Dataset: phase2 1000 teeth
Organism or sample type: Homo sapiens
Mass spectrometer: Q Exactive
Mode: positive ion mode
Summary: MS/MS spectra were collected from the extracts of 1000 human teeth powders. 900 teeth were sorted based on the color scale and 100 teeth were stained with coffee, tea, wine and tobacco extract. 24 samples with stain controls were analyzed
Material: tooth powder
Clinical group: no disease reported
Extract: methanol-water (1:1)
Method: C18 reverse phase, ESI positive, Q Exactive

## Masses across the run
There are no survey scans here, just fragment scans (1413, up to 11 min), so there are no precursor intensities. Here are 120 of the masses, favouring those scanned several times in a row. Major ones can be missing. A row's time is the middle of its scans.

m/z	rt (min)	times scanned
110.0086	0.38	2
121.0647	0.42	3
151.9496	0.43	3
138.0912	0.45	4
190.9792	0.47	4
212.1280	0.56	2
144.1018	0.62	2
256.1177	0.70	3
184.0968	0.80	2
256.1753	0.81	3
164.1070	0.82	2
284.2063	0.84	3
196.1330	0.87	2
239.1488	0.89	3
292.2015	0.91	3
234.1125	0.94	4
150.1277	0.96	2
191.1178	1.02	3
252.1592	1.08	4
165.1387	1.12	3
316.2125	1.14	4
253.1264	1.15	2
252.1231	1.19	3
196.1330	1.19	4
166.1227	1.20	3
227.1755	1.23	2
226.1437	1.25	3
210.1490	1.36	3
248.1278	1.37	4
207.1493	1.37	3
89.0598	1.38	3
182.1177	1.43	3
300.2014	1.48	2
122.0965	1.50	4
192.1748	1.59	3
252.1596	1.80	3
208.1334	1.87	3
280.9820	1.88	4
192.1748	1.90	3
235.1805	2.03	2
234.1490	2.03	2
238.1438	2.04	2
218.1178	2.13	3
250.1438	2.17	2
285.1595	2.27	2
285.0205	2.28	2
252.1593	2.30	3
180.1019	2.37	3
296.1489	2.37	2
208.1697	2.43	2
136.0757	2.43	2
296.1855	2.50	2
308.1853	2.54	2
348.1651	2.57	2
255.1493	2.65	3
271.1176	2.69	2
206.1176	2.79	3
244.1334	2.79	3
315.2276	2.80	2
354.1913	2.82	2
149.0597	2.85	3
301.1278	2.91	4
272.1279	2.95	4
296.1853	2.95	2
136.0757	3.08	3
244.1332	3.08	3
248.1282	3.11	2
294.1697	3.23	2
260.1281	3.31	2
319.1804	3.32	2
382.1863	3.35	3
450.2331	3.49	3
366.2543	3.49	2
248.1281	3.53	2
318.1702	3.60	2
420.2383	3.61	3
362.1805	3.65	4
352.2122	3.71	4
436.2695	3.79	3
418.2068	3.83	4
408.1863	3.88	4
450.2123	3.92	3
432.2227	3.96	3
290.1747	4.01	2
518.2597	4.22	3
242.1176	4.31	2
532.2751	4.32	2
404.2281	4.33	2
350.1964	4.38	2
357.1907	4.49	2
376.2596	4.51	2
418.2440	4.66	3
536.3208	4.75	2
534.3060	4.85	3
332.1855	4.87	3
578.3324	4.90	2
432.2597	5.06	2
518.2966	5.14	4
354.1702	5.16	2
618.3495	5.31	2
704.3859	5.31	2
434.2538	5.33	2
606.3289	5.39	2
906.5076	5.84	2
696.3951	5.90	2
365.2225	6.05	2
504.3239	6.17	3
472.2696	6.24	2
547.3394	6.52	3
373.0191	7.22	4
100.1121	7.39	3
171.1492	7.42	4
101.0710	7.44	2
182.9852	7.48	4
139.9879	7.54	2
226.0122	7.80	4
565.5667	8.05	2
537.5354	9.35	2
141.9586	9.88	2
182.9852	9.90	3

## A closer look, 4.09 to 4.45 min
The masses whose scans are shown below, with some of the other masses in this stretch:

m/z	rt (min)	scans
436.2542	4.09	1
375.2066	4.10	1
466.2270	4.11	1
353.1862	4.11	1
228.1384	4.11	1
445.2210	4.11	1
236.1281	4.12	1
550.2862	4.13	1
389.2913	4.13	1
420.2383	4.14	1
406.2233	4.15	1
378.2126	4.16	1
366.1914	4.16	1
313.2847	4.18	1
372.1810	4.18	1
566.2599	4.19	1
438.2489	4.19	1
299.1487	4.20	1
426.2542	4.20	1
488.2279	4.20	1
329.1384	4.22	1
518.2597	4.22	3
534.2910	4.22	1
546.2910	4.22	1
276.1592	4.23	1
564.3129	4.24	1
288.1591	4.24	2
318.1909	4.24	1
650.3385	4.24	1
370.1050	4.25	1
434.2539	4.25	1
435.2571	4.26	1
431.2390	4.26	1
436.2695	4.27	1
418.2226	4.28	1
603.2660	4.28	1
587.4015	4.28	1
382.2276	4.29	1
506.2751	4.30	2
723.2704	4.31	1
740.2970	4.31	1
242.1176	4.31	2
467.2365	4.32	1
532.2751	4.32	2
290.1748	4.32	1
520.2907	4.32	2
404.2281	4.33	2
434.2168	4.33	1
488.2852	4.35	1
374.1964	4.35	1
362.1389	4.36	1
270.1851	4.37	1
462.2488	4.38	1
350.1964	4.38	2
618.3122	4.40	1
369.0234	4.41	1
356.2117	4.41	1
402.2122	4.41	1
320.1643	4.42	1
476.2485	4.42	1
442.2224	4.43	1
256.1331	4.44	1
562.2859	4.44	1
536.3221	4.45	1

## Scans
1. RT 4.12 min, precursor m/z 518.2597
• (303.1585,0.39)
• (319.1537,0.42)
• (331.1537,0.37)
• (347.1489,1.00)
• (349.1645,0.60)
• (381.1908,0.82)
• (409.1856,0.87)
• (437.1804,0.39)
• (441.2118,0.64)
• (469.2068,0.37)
No annotation.

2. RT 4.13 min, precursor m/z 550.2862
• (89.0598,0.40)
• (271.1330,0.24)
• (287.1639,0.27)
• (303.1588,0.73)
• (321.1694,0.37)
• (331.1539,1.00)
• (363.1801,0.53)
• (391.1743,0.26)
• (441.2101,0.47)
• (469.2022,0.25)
Ion formula C25H44NO12+; adduct and structure open. A better scan would help confirm this. Some main peaks are unassigned, so the spectrum may be mixed.

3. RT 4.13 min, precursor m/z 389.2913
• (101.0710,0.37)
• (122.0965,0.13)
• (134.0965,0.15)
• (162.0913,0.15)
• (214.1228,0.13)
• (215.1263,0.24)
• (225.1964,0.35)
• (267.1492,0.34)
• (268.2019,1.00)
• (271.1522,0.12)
Small ions: 134.0965 C9H12N+, 122.0965 C8H12N+, 101.0710 C4H9N2O+.

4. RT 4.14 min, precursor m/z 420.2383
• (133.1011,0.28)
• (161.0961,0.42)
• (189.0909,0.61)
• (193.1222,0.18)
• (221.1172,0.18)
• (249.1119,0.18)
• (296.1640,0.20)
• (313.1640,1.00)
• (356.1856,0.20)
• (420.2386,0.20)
Ion formula probably C23H34NO6+. Estimated probability 0.81.
Peaks: 133.1011 C10H13+; 161.0961 C11H13O+; 189.0909 C12H13O2+; 193.1222 C12H17O2+; 221.1172 C13H17O3+; 249.1119 C14H17O4+; 313.1640 C16H25O6+; 356.1856 C21H26NO4+; 420.2386 precursor

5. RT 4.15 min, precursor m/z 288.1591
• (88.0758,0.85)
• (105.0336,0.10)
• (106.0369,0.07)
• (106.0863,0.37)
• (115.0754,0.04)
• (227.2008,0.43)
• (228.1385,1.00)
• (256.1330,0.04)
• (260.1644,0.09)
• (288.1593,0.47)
Ion formula C17H22NO3+; adduct and structure open. Estimated probability 0.96.
Peaks: 88.0758 C4H10NO+; 105.0336 C7H5O+; 106.0863 C4H12NO2+; 115.0754 C6H11O2+; 228.1385 C15H18NO+ (C2H4O2 lost); 256.1330 C16H18NO2+ (CH4O lost); 260.1644 C16H22NO2+ (CO lost); 288.1593 precursor

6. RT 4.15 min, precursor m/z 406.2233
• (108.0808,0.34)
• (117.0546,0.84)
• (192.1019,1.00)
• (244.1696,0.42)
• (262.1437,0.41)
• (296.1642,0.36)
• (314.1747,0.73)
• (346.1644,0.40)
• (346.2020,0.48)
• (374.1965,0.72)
Ion formula probably C22H32NO6+. Estimated probability 0.80.
Peaks: 108.0808 C7H10N+; 117.0546 C5H9O3+; 192.1019 C11H14NO2+; 244.1696 C16H22NO+; 262.1437 C15H20NO3+; 296.1642 C19H22NO2+; 314.1747 C19H24NO3+ (C3H8O3 lost); 346.1644 C19H24NO5+ (C3H8O lost); 346.2020 C20H28NO4+ (C2H4O2 lost); 374.1965 C21H28NO5+ (CH4O lost)

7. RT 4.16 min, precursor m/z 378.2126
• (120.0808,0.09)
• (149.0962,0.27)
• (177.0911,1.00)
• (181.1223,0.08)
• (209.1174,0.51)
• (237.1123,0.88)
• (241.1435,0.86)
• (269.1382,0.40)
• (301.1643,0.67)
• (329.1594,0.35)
Formula candidates: C17H32NO8+, score 0.38. Small ions: 149.0962 C10H13O+, 120.0808 C8H10N+.

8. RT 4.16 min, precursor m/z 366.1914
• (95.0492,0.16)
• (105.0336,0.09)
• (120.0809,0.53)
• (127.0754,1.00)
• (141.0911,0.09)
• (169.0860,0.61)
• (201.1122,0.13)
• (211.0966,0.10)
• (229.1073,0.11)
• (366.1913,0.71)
Ion formula probably C19H28NO6+. Estimated probability 0.88.
Peaks: 95.0492 C6H7O+; 105.0336 C7H5O+; 120.0809 C8H10N+; 127.0754 C7H11O2+; 141.0911 C8H13O2+; 169.0860 C9H13O3+; 201.1122 C10H17O4+; 211.0966 C11H15O4+; 229.1073 C11H17O5+; 366.1913 precursor

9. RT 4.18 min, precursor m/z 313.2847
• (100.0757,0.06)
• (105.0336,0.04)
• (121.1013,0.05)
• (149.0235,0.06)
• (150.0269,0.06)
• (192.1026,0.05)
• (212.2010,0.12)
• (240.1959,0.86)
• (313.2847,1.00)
C18H37N2O2+; most likely C18H36N2O2 as [M+H]+. No structure assigned. Estimated probability 0.72.
Peaks: 100.0757 C5H10NO+; 105.0336 C7H5O+; 121.1013 C9H13+; 212.2010 C13H26NO+; 240.1959 C14H26NO2+ (C4H11N lost); 313.2847 precursor

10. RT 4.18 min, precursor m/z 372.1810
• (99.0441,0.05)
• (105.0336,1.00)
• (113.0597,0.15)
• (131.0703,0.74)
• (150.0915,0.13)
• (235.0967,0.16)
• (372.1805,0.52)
Ion formula probably C21H26NO5+. Estimated probability 0.65.
Peaks: 99.0441 C5H7O2+; 105.0336 C7H5O+; 113.0597 C6H9O2+; 131.0703 C6H11O3+; 150.0915 C9H12NO+; 235.0967 C13H15O4+; 372.1805 precursor

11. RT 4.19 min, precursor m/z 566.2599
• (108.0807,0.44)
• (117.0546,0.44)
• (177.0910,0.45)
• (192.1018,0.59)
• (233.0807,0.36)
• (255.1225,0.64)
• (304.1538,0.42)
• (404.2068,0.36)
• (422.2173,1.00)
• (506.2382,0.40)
Ion formula C28H40NO11+; adduct and structure open. Estimated probability 0.92.
Peaks: 108.0807 C7H10N+; 117.0546 C5H9O3+; 177.0910 C11H13O2+; 192.1018 C11H14NO2+; 233.0807 C13H13O4+; 255.1225 C13H19O5+; 304.1538 C17H22NO4+; 404.2068 C22H30NO6+; 422.2173 C22H32NO7+; 506.2382 C26H36NO9+ (C2H4O2 lost)

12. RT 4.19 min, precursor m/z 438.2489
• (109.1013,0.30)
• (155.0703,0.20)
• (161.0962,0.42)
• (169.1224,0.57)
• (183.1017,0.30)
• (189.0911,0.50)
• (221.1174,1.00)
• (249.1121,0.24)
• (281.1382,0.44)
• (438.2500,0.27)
Ion formula probably C23H36NO7+. Estimated probability 0.72.
Peaks: 109.1013 C8H13+; 155.0703 C8H11O3+; 161.0962 C11H13O+; 169.1224 C10H17O2+; 183.1017 C10H15O3+; 189.0911 C12H13O2+; 221.1174 C13H17O3+; 249.1121 C14H17O4+; 281.1382 C15H21O5+; 438.2500 precursor

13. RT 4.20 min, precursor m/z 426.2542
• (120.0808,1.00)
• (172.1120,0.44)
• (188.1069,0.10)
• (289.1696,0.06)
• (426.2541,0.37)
Ion formula C28H32N3O+; adduct and structure open. Estimated probability 0.91.
Candidates for C28H31N3O [M+H]+, with the chance of each: CC(C)(c1ccccn1)N1CCC(CCc2ccc(C#N)cc2)(C(O)c2ccccc2)C1, p=8%; Cc1ccc(C2=NC3(CCN(Cc4ccccc4)CC3)NC(c3ccccc3O)C2)cc1, p=5%; something else, p=87%
Peaks: 120.0808 C8H10N+; 172.1120 C12H14N+; 188.1069 C12H14NO+; 289.1696 C20H21N2+; 426.2541 precursor

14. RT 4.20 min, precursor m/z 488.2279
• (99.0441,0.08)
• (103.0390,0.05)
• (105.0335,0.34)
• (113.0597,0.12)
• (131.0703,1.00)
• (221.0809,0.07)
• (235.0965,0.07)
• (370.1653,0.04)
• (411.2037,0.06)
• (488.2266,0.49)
Ion formula probably C26H34NO8+. Estimated probability 0.70.
Candidates for C26H30O8 [M+NH4]+, with the chance of each: CC1(C)OCC(C(OC(=O)c2ccccc2)C2OC(C)(C)OC2COC(=O)c2ccccc2)O1, p=9%; dibutan-2-yl 2,3-dibenzoyloxybutanedioate, CCC(C)OC(=O)C(OC(=O)c1ccccc1)C(OC(=O)c1ccccc1)C(=O)OC(C)CC, p=3%; something else, p=88%
Peaks: 99.0441 C5H7O2+; 103.0390 C4H7O3+; 105.0335 C7H5O+; 113.0597 C6H9O2+; 131.0703 C6H11O3+; 221.0809 C12H13O4+; 235.0965 C13H15O4+; 370.1653 C21H24NO5+; 488.2266 precursor

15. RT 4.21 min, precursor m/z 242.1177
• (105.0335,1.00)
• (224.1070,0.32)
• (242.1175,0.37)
C15H16NO2+; most likely C15H15NO2 as [M+H]+. No structure assigned. Estimated probability 1.00. Class: Benzene and substituted derivatives.
Candidates for C15H15NO2 [M+H]+, with the chance of each: Benzamide, N-[(2S)-2-hydroxy-2-phenylethyl]-, O=C(NCC(O)c1ccccc1)c1ccccc1, p=35%; something else, p=65%
Peaks: 105.0335 C7H5O+; 224.1070 C15H14NO+ (H2O lost); 242.1175 precursor

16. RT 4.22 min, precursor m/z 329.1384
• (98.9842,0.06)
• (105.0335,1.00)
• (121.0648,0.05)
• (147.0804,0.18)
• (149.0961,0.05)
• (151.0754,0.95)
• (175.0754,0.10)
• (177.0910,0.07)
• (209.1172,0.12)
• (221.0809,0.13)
C19H21O5+; most likely C19H20O5 as [M+H]+. No structure assigned. Estimated probability 0.83.
Peaks: 105.0335 C7H5O+; 121.0648 C8H9O+; 147.0804 C10H11O+; 149.0961 C10H13O+; 151.0754 C9H11O2+; 175.0754 C11H11O2+; 177.0910 C11H13O2+; 209.1172 C12H17O3+; 221.0809 C12H13O4+

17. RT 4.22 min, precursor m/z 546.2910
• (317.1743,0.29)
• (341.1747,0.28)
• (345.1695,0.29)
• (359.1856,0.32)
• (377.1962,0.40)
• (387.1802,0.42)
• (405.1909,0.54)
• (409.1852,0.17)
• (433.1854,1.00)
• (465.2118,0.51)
No confident match or formula.

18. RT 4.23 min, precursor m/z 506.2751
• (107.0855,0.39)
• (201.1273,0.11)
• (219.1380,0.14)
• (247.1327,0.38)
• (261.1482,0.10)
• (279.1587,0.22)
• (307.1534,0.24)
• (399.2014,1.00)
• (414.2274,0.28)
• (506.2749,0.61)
Ion formula probably C27H40NO8+. Estimated probability 0.87.
Peaks: 107.0855 C8H11+; 201.1273 C14H17O+; 219.1380 C14H19O2+; 247.1327 C15H19O3+; 261.1482 C16H21O3+; 279.1587 C16H23O4+; 307.1534 C17H23O5+; 399.2014 C20H31O8+; 414.2274 C24H32NO5+ (C3H8O3 lost); 506.2749 precursor

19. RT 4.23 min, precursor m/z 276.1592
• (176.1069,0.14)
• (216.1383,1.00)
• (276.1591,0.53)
C16H22NO3+; most likely C16H21NO3 as [M+H]+. No structure assigned. Estimated probability 0.89.
Candidates for C16H21NO3 [M+H]+, with the chance of each: CC1Cc2c(ccc3c2N(C)CCCC3CC(=O)O)O1, p=9%; CC1Cc2ccc3c(c2O1)N(C)CCCC3CC(=O)O, p=5%; something else, p=86%
Peaks: 176.1069 C11H14NO+; 216.1383 C14H18NO+ (C2H4O2 lost); 276.1591 precursor

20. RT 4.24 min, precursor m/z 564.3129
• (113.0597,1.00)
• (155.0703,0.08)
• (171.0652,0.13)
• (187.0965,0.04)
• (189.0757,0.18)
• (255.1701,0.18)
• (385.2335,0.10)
Small ions: 155.0703 C8H11O3+, 113.0597 C6H9O2+.

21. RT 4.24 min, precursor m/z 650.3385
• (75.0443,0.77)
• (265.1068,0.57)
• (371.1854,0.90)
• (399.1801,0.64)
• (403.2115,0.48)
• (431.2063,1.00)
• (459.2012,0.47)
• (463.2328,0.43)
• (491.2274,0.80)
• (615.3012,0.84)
Neutral losses: H2O + NH3 to 615.3012. Small ions: 75.0443 C3H7O2+.

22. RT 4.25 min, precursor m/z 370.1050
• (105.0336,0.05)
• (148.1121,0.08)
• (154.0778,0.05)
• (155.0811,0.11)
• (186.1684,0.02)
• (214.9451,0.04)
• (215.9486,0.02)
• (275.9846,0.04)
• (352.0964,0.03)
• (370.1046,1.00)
Small ions: 148.1121 C10H14N+.

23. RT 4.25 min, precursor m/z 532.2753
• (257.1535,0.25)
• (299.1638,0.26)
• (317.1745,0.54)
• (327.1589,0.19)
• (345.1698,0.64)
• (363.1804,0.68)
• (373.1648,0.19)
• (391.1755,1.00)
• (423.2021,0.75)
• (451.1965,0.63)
No confident match or formula.

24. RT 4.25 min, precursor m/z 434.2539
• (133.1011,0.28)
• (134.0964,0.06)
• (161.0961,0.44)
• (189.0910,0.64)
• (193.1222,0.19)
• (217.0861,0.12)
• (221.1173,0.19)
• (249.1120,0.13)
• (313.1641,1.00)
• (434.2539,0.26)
Ion formula C24H36NO6+; adduct and structure open. Estimated probability 0.95.
Peaks: 133.1011 C10H13+; 134.0964 C9H12N+; 161.0961 C11H13O+; 189.0910 C12H13O2+; 193.1222 C12H17O2+; 217.0861 C13H13O3+; 221.1173 C13H17O3+; 249.1120 C14H17O4+; 313.1641 C16H25O6+; 434.2539 precursor

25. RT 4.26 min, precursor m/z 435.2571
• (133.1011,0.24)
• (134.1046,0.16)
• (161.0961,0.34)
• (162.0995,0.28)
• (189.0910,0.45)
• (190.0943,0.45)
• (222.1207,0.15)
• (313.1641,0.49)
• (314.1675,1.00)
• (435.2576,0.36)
Ion formula probably C24H36NO6+. What was isolated is the M+1 isotope of that ion. Estimated probability 0.86.

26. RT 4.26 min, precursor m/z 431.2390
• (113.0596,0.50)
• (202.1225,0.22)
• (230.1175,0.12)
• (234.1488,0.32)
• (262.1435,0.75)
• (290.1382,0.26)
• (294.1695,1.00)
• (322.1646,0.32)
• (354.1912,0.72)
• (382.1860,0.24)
Small ions: 113.0596 C6H9O2+.

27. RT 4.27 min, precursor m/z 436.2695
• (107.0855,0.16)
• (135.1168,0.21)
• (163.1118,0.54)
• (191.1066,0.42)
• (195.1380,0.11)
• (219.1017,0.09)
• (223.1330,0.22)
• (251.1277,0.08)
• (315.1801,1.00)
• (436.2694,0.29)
Ion formula C24H38NO6+; adduct and structure open. Estimated probability 0.97.
Peaks: 107.0855 C8H11+; 135.1168 C10H15+; 163.1118 C11H15O+; 191.1066 C12H15O2+; 195.1380 C12H19O2+; 219.1017 C13H15O3+; 223.1330 C13H19O3+; 251.1277 C14H19O4+; 315.1801 C16H27O6+; 436.2694 precursor

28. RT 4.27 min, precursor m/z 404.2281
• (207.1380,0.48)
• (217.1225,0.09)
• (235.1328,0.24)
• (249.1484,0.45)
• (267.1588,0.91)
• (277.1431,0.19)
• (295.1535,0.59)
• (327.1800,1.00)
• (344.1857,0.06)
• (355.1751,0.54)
C19H34NO8+; most likely C19H30O8 as [M+NH4]+. No structure assigned. Estimated probability 0.99.
Peaks: 207.1380 C13H19O2+; 217.1225 C14H17O2+; 267.1588 C15H23O4+; 277.1431 C16H21O4+; 295.1535 C16H23O5+; 327.1800 C17H27O6+ (C2H7NO2 lost); 355.1751 C18H27O7+

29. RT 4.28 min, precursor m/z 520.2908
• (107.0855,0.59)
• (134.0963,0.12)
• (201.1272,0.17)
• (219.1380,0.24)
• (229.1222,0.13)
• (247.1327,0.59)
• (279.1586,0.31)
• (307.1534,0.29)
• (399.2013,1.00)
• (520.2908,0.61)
Ion formula probably C28H42NO8+. Estimated probability 0.72.
Peaks: 107.0855 C8H11+; 134.0963 C9H12N+; 201.1272 C14H17O+; 219.1380 C14H19O2+; 229.1222 C15H17O2+; 247.1327 C15H19O3+; 279.1586 C16H23O4+; 307.1534 C17H23O5+; 399.2013 C20H31O8+; 520.2908 precursor

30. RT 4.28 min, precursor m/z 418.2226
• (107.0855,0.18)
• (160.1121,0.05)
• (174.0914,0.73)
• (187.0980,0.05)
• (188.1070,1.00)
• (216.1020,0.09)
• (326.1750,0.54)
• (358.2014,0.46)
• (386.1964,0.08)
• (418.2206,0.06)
Ion formula probably C23H32NO6+. Estimated probability 0.86.
Peaks: 107.0855 C8H11+; 160.1121 C11H14N+; 174.0914 C11H12NO+; 188.1070 C12H14NO+; 216.1020 C13H14NO2+; 326.1750 C20H24NO3+ (C3H8O3 lost); 358.2014 C21H28NO4+ (C2H4O2 lost); 386.1964 C22H28NO5+ (CH4O lost); 418.2206 precursor

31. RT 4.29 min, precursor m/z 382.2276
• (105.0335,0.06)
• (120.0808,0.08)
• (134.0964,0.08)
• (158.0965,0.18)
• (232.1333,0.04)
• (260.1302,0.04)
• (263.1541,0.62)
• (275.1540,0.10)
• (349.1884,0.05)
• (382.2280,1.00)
Ion formula probably C26H28N3+. Estimated probability 0.57.
Candidates for C26H27N3 [M+H]+, with the chance of each: Cc1ccc(CCn2c3c(c4ccccc42)CN(Cc2ccccc2)CC3)cn1, p=38%; something else, p=62%
Peaks: 120.0808 C8H10N+; 134.0964 C9H12N+; 158.0965 C11H12N+; 263.1541 C18H19N2+; 275.1540 C19H19N2+; 382.2280 precursor

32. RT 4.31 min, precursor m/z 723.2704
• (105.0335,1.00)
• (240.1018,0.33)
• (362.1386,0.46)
Ion formula C44H39N2O8+; adduct and structure open. Estimated probability 0.94.
Peaks: 105.0335 C7H5O+; 240.1018 C15H14NO2+; 362.1386 C22H20NO4+

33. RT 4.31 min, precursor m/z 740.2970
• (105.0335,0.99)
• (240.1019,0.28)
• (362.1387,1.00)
Ion formula probably C44H42N3O8+. This ion alone may not settle the call. Estimated probability 0.86.
Peaks: 105.0335 C7H5O+; 240.1019 C15H14NO2+; 362.1387 C22H20NO4+

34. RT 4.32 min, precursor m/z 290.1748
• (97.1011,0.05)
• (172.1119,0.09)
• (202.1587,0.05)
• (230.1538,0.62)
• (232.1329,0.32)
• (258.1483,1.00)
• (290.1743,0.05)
Ion formula C17H24NO3+; adduct and structure open. Estimated probability 0.97. Class: Pyrrolidines.
Peaks: 97.1011 C7H13+; 172.1119 C12H14N+; 202.1587 C14H20N+ (C3H4O3 lost); 230.1538 C15H20NO+ (C2H4O2 lost); 232.1329 C14H18NO2+ (C3H6O lost); 258.1483 C16H20NO2+ (CH4O lost); 290.1743 precursor

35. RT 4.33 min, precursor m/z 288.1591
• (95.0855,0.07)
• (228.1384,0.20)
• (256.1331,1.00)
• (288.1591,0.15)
C17H22NO3+; most likely C17H21NO3 as [M+H]+. No structure assigned. Estimated probability 0.94.
Peaks: 95.0855 C7H11+; 228.1384 C15H18NO+ (C2H4O2 lost); 256.1331 C16H18NO2+ (CH4O lost); 288.1591 precursor

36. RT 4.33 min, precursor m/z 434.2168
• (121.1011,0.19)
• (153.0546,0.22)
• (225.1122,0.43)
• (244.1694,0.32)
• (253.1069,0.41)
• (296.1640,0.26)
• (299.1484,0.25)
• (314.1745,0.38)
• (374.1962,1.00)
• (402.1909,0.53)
C23H32NO7+; most likely C23H31NO7 as [M+H]+. No structure assigned. Estimated probability 0.92.
Peaks: 121.1011 C9H13+; 153.0546 C8H9O3+; 225.1122 C12H17O4+; 244.1694 C16H22NO+; 253.1069 C13H17O5+; 296.1640 C19H22NO2+; 299.1484 C15H23O6+; 314.1745 C19H24NO3+; 374.1962 C21H28NO5+ (C2H4O2 lost); 402.1909 C22H28NO6+ (CH4O lost)

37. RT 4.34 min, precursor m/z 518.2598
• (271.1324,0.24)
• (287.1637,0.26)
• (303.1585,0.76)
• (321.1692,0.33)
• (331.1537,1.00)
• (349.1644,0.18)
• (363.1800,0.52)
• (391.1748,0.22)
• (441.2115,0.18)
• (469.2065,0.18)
Ion formula probably C25H36N5O7+. This spectrum alone may not be enough to confirm it. Estimated probability 0.61.
Peaks: 271.1324 C17H19O3+; 287.1637 C18H23O3+; 303.1585 C18H23O4+; 321.1692 C18H25O5+; 331.1537 C19H23O5+; 349.1644 C19H25O6+; 363.1800 C20H27O6+; 391.1748 C21H27O7+; 441.2115 C23H29N4O5+ (C2H7NO2 lost); 469.2065 C24H29N4O6+

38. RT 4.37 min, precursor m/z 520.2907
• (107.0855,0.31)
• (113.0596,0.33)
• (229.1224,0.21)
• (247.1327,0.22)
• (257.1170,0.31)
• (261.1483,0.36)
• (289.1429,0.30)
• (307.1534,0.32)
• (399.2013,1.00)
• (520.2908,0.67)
Ion formula probably C28H42NO8+. Estimated probability 0.72.
Peaks: 107.0855 C8H11+; 113.0596 C6H9O2+; 229.1224 C15H17O2+; 247.1327 C15H19O3+; 257.1170 C16H17O3+; 261.1483 C16H21O3+; 289.1429 C17H21O4+; 307.1534 C17H23O5+; 399.2013 C20H31O8+; 520.2908 precursor

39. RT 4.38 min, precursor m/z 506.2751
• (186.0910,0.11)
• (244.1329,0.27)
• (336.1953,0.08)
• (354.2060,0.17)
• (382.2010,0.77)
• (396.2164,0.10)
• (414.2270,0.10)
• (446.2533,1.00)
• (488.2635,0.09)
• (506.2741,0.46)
Ion formula probably C27H40NO8+. Estimated probability 0.81.
Candidates for C27H39NO8 [M+H]+, with the chance of each: CCN1CC2(C)C=CC(OC)C34C2C(OC(C)=O)C2(OCOC25CC(OC)C2CC3(O)C5C2OC)C14, p=10%; something else, p=90%
Peaks: 186.0910 C12H12NO+; 244.1329 C15H18NO2+; 354.2060 C22H28NO3+; 396.2164 C24H30NO4+; 414.2270 C24H32NO5+ (C3H8O3 lost); 446.2533 C25H36NO6+ (C2H4O2 lost); 488.2635 C27H38NO7+ (H2O lost); 506.2741 precursor

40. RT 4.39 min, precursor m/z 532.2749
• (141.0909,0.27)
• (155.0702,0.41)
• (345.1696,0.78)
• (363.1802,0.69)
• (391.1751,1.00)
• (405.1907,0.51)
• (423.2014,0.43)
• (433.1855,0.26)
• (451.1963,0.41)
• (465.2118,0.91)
Small ions: 155.0702 C8H11O3+, 141.0909 C8H13O2+.

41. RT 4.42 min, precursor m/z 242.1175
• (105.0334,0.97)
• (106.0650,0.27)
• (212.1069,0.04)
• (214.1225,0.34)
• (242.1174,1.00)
Ion formula C15H16NO2+; adduct and structure open. Estimated probability 0.98.
Peaks: 105.0334 C7H5O+; 106.0650 C7H8N+; 212.1069 C14H14NO+ (CH2O lost); 214.1225 C14H16NO+ (CO lost); 242.1174 precursor

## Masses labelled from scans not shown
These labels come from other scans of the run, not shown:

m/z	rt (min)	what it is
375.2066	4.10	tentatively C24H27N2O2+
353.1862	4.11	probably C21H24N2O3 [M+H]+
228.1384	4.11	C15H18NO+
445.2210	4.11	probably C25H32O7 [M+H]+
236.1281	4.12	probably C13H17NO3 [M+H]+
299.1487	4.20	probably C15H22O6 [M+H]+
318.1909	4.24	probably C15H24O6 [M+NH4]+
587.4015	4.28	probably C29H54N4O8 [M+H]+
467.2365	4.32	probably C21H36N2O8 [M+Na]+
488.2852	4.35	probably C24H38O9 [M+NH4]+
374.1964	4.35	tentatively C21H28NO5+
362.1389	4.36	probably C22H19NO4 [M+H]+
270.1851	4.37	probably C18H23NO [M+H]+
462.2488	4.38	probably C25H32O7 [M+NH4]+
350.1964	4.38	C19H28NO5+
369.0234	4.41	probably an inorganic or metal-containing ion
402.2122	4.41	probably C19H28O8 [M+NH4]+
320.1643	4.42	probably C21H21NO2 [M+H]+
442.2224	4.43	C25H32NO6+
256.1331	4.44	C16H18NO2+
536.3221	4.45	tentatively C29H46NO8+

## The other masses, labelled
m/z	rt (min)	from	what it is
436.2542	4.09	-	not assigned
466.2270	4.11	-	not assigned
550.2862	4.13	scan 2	probably C25H44NO12+ (the spectrum may be mixed)
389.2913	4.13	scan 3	not assigned
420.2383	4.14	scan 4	tentatively C23H34NO6+
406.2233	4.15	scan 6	tentatively C22H32NO6+
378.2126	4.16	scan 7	not assigned
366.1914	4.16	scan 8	tentatively C19H28NO6+
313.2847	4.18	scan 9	probably C18H36N2O2 [M+H]+
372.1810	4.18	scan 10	tentatively C21H26NO5+
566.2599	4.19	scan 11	C28H40NO11+
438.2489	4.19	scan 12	tentatively C23H36NO7+
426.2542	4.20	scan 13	C28H32N3O+
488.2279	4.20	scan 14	tentatively C26H34NO8+
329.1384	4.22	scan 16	probably C19H20O5 [M+H]+
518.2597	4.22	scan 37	tentatively C25H36N5O7+
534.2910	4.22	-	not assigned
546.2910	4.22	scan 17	not assigned
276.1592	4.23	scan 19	probably C16H21NO3 [M+H]+
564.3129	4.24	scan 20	not assigned
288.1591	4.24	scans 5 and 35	probably C17H21NO3 [M+H]+
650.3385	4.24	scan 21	not assigned
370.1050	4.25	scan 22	not assigned
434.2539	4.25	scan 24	C24H36NO6+
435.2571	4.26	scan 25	perhaps an isotope peak of C24H36NO6+
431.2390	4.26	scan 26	not assigned
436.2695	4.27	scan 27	C24H38NO6+
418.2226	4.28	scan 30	tentatively C23H32NO6+
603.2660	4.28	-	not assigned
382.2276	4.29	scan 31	tentatively C26H28N3+
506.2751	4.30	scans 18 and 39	tentatively C27H40NO8+
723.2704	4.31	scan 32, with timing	probably [2M+H]+ of the molecule that gives 362.1389 (C22H19NO4)
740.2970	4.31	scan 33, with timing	probably [2M+NH4]+ of the molecule that gives 362.1389 (C22H19NO4)
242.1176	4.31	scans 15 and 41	probably C15H15NO2 [M+H]+
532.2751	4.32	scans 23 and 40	not assigned
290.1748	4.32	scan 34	C17H24NO3+
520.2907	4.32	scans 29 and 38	tentatively C28H42NO8+
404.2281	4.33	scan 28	probably C19H30O8 [M+NH4]+
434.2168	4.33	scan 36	probably C23H31NO7 [M+H]+
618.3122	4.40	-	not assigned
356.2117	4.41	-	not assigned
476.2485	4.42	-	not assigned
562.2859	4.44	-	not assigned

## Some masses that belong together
- At 4.36 min, 3 masses probably come from one molecule, C22H19NO4: 362.1389 [M+H]+, 723.2704 [2M+H]+ and 740.2970 [2M+NH4]+.